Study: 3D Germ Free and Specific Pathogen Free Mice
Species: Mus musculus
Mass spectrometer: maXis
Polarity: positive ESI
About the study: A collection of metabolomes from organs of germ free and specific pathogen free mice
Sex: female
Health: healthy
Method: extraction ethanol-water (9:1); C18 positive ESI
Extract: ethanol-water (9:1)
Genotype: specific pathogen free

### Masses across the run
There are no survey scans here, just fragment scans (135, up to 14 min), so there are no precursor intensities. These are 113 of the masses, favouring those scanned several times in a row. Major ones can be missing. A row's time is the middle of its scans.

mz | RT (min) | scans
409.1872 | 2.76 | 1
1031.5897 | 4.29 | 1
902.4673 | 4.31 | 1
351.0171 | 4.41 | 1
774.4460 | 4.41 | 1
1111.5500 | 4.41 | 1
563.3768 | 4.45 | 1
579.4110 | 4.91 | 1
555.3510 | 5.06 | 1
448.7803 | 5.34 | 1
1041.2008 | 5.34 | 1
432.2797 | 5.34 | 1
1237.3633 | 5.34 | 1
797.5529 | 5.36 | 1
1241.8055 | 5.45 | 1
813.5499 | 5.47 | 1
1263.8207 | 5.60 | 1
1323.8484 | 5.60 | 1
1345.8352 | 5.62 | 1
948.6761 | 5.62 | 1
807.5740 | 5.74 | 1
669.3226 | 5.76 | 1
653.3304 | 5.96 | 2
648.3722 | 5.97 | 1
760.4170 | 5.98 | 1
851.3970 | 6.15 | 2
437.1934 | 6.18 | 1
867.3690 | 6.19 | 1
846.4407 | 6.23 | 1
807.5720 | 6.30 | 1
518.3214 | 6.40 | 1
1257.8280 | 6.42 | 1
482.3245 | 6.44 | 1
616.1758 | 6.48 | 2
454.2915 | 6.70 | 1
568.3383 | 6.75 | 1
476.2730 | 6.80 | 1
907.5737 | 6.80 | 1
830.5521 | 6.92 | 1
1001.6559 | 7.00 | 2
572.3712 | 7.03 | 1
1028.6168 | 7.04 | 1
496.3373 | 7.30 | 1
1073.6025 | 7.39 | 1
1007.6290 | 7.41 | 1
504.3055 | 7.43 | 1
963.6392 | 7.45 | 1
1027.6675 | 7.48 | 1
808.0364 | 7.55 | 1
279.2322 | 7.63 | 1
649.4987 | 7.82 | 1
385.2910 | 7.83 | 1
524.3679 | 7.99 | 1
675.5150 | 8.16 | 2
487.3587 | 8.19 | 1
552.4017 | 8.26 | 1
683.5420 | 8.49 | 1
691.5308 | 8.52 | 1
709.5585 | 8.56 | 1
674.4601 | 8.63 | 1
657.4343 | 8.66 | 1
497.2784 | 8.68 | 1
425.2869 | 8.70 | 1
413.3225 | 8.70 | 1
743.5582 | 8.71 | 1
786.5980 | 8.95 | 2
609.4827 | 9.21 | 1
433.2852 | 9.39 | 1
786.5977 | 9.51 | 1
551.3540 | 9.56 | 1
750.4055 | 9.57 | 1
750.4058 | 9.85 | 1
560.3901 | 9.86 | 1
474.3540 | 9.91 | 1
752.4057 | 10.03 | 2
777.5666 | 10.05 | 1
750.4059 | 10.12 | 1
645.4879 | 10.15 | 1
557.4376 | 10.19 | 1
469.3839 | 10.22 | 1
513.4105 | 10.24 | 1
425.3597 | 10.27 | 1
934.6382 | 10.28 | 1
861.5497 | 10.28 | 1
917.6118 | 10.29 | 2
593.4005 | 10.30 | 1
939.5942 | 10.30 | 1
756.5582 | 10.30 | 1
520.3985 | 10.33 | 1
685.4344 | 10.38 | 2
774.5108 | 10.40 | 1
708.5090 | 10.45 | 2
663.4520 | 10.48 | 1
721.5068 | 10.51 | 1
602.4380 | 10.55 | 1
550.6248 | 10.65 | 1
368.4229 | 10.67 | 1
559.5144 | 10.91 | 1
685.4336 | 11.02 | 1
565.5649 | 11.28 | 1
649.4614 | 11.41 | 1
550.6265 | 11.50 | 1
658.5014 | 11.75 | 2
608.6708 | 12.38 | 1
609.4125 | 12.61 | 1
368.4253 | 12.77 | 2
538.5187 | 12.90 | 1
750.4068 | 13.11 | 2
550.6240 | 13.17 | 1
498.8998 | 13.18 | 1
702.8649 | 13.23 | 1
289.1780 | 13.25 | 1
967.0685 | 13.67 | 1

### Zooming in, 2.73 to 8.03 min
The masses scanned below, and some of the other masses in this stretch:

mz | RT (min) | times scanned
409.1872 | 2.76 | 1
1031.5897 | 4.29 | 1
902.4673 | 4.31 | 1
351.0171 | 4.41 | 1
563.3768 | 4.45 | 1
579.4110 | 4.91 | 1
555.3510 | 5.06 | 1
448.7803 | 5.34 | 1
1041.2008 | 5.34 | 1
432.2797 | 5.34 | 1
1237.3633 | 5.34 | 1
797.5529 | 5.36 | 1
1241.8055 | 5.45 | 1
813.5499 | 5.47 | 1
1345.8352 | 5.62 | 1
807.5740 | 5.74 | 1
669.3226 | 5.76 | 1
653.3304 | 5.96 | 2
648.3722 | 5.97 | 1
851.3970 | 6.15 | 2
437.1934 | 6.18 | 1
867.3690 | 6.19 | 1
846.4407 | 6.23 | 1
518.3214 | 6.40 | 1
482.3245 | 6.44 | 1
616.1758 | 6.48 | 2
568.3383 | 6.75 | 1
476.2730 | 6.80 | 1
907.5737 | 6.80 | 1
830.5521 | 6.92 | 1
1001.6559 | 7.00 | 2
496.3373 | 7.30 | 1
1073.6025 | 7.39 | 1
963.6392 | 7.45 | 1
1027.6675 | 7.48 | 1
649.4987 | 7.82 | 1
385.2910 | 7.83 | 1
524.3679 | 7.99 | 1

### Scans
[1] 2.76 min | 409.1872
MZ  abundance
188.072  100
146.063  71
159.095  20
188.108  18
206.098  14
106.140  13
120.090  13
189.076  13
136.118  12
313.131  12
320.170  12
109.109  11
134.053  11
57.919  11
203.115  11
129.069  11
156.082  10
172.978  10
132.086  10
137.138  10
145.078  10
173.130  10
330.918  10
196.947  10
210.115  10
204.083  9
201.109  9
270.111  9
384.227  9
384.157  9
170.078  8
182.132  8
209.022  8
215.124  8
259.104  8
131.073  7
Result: Tentative composition C22H25N4O4+. This scan alone may not settle the call.

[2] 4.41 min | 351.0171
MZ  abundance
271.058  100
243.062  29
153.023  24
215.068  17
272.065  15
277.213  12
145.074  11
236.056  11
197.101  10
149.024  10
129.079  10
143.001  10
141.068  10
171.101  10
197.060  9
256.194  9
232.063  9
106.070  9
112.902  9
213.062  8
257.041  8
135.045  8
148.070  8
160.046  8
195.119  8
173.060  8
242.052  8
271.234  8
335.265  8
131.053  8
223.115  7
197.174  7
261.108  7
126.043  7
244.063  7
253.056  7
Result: Tentative composition C15H11O8S+. This scan alone may not settle the call.

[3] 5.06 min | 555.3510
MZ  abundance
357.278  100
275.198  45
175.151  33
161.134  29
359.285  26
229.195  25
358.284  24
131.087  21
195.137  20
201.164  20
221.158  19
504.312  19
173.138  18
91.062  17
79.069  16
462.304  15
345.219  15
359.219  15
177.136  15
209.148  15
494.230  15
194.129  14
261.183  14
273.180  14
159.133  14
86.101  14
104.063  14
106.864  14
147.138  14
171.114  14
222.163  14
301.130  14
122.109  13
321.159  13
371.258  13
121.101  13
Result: Tentative composition C26H47N6O7+. This spectrum alone may not be enough to confirm it.

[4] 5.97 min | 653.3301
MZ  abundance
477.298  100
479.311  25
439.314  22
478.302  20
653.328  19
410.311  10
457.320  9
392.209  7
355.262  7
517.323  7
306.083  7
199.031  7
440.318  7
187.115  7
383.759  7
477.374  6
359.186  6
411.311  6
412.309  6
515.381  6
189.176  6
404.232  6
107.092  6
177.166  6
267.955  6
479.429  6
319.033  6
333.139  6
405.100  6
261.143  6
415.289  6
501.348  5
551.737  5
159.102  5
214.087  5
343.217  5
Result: Tentative composition C35H50NaO10+. This scan alone may not settle the call. Confidence 0.73.
Assigned peaks: 159.102 = C8H15O3+ | 359.186 = C21H27O5+ | 411.311 = C24H43O5+ | 477.298 = C29H42NaO4+ | 479.311 = C29H44NaO4+ | 653.328 = C35H50NaO10+ (precursor)

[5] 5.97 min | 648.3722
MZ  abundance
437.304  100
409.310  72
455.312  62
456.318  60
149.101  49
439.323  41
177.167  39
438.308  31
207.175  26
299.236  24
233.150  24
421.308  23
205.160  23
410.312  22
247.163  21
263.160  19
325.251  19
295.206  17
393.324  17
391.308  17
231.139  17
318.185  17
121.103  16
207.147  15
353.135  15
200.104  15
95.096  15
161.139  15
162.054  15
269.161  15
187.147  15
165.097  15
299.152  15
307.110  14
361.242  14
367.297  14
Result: Tentative composition C35H54NO10+. Confidence 0.80.
Assigned peaks: 187.147 = C14H19+ | 207.175 = C14H23O+ | 231.139 = C15H19O2+ | 269.161 = C11H25O7+ | 295.206 = C21H27O+ | 299.152 = C18H21NO3+• | 299.236 = C21H31O+ | 307.110 = C23H15O+ | 318.185 = C22H24NO+ | 325.251 = C23H33O+ | 353.135 = C28H17+ | 361.242 = C25H31NO+• | 391.308 = C24H41NO3+• | 393.324 = C24H43NO3+• | 409.310 = C28H41O2+ | 421.308 = C29H41O2+ | 437.304 = C29H41O3+ | 439.323 = C29H43O3+ | 456.318 = C21H46NO9+

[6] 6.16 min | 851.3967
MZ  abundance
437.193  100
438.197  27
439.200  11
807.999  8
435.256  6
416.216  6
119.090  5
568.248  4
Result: Tentative composition C48H60NaO12+. This scan alone may not settle the call. Confidence 0.71.
Assigned peaks: 435.256 = C19H40NaO9+

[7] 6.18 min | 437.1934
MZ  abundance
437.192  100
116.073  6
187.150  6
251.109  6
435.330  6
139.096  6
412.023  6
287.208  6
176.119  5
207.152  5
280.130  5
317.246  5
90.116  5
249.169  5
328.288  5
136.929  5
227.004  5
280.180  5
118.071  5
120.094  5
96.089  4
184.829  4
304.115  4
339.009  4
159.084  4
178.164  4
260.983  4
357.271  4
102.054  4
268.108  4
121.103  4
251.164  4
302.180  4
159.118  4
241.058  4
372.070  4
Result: Tentative composition C24H30NaO6+. This scan alone may not settle the call.

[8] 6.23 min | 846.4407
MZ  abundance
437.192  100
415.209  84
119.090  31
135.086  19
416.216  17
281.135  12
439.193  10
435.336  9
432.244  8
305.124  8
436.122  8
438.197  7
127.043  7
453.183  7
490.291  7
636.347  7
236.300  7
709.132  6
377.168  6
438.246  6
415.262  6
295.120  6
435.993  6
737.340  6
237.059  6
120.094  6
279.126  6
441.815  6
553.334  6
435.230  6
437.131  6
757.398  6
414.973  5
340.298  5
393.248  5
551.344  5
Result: Tentative composition C48H64NO12+. Another ion of the same compound would help confirm this. Confidence 0.75.
Assigned peaks: 305.124 = C13H21O8+ | 340.298 = C24H38N+ | 393.248 = C19H37O8+ | 415.209 = C24H31O6+ | 415.262 = C29H35O2+ | 416.216 = C31H28O+• | 432.244 = C17H38NO11+ | 435.230 = C31H31O2+ | 436.122 = C20H22NO10+ | 437.192 = C33H25O+ | 453.183 = C33H25O2+ | 551.344 = C27H51O11+

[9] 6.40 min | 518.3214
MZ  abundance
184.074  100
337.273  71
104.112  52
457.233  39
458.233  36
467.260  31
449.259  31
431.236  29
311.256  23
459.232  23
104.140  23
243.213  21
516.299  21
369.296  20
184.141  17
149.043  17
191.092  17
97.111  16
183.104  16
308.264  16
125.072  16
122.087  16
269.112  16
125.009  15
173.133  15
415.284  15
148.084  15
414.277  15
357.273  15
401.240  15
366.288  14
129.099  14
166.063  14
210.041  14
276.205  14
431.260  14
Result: Tentative composition C26H49NO7P+. This scan alone may not settle the call.

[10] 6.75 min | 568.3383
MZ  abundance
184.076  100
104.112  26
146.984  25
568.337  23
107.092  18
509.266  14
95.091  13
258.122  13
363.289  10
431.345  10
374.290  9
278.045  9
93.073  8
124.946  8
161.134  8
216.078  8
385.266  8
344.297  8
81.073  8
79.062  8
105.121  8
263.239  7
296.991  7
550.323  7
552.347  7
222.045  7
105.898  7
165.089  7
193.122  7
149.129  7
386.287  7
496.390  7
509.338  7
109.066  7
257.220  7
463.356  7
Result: Tentatively the lipid LPC 22:6 (C30H50NO7P, [M+H]+). Confidence 0.58.
Assigned peaks: 109.066 = C7H9O+ | 146.984 = C4H4O4P+ | 184.076 = C12H10NO+ | 193.122 = C12H17O2+ | 216.078 = C9H15NO3P+ | 344.297 = C23H38NO+ | 363.289 = C23H39O3+ | 509.266 = C27H42O7P+ loss of C3H9N | 509.338 = C29H50O5P+ loss of CHNO2 | 568.337 = C30H51NO7P+ (precursor)

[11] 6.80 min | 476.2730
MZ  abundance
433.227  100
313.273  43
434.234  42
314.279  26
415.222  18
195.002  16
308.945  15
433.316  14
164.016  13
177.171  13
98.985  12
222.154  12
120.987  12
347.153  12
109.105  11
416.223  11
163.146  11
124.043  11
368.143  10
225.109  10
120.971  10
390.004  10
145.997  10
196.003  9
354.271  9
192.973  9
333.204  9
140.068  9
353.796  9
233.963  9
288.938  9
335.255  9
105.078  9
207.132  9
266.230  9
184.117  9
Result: Composition C21H44NNaO7P+; not identified further. Much of the strong signal is not assigned to this ion.

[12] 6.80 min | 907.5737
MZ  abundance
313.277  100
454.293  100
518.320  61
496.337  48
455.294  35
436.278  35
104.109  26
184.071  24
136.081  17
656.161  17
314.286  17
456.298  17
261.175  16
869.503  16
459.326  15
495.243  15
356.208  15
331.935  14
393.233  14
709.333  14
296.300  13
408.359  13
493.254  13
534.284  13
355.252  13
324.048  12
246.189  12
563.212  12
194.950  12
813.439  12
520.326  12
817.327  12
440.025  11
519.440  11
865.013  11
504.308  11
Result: Tentative composition C42H89N2O14P2+. This scan alone may not settle the call. Confidence 0.82.
Assigned peaks: 314.286 = C22H36N+ | 324.048 = C10H15NO9P+ | 356.208 = C18H30NO6+ | 408.359 = C22H51NO3P+ | 496.337 = C24H51NO7P+

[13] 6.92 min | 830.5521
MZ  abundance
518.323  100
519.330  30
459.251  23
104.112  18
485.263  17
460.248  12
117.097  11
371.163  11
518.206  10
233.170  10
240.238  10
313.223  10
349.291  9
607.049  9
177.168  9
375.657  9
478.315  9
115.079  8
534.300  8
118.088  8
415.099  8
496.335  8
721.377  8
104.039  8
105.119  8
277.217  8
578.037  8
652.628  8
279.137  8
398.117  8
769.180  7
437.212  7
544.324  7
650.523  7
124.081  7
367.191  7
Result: Tentative composition C44H81NO11P+. Confidence 0.55.
Assigned peaks: 277.217 = C18H29O2+ | 349.291 = C26H37+ | 367.191 = C23H27O4+ | 437.212 = C30H29O3+ | 459.251 = C23H40O7P+ | 460.248 = C22H39NO7P+ | 478.315 = C27H44NO6+ | 518.323 = C26H49NO7P+ | 534.300 = C22H49NO11P+ | 544.324 = C24H51NO10P+

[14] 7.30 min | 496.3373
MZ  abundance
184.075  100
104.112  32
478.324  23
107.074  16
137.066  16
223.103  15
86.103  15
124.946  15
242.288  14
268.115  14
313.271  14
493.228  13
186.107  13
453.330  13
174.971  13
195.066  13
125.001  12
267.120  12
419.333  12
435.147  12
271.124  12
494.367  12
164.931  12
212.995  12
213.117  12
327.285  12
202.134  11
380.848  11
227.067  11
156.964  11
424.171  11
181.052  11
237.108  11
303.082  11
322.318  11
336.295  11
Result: Tentative composition C24H51NO7P+. This scan alone may not settle the call.

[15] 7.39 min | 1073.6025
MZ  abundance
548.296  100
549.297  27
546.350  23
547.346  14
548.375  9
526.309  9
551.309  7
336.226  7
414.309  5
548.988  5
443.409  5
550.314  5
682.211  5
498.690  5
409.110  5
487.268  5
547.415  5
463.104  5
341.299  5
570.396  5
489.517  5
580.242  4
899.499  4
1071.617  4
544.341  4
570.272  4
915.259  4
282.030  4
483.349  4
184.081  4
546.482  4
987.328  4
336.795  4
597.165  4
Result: Tentative composition C48H96N2NaO18P2+. This scan alone may not settle the call. Much of the strong signal is not assigned to this ion.

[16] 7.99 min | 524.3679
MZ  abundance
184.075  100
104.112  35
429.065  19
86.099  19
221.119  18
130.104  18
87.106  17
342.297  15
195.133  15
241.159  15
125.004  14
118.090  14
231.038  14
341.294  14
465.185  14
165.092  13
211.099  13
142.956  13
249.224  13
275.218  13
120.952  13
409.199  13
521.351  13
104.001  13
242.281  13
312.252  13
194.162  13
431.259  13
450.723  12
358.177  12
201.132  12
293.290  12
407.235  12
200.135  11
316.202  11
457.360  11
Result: Composition C26H55NO7P+; not identified further. This scan alone may not settle the call.

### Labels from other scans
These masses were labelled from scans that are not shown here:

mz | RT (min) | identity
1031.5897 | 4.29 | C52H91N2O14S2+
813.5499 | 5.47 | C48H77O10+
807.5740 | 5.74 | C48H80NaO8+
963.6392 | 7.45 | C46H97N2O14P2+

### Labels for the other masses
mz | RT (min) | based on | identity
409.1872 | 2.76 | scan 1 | tentatively C22H25N4O4+
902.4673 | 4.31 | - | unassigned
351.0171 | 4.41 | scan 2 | tentatively C15H11O8S+
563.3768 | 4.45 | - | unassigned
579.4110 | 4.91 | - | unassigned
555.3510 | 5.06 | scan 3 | tentatively C26H47N6O7+
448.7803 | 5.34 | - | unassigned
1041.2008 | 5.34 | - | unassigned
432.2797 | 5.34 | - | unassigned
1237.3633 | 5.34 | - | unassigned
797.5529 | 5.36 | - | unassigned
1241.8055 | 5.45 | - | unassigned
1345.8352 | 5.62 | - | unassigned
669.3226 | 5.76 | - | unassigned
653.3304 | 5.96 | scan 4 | tentatively C35H50NaO10+
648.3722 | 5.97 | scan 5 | tentatively C35H54NO10+
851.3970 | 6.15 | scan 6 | tentatively C48H60NaO12+
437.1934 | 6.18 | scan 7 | tentatively C24H30NaO6+
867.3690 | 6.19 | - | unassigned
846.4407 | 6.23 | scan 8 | tentatively C48H64NO12+
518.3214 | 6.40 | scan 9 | tentatively C26H49NO7P+
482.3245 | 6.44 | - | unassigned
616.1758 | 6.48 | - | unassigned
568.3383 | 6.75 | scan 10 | tentatively LPC 22:6, C30H50NO7P [M+H]+
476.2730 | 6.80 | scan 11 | probably C21H44NNaO7P+ (the spectrum may be mixed)
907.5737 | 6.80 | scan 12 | tentatively C42H89N2O14P2+
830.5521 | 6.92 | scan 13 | tentatively C44H81NO11P+
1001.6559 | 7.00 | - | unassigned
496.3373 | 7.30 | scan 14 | tentatively C24H51NO7P+
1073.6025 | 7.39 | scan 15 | tentatively C48H96N2NaO18P2+ (the spectrum may be mixed)
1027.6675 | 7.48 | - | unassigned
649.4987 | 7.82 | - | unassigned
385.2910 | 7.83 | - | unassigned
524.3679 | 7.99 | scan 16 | probably C26H55NO7P+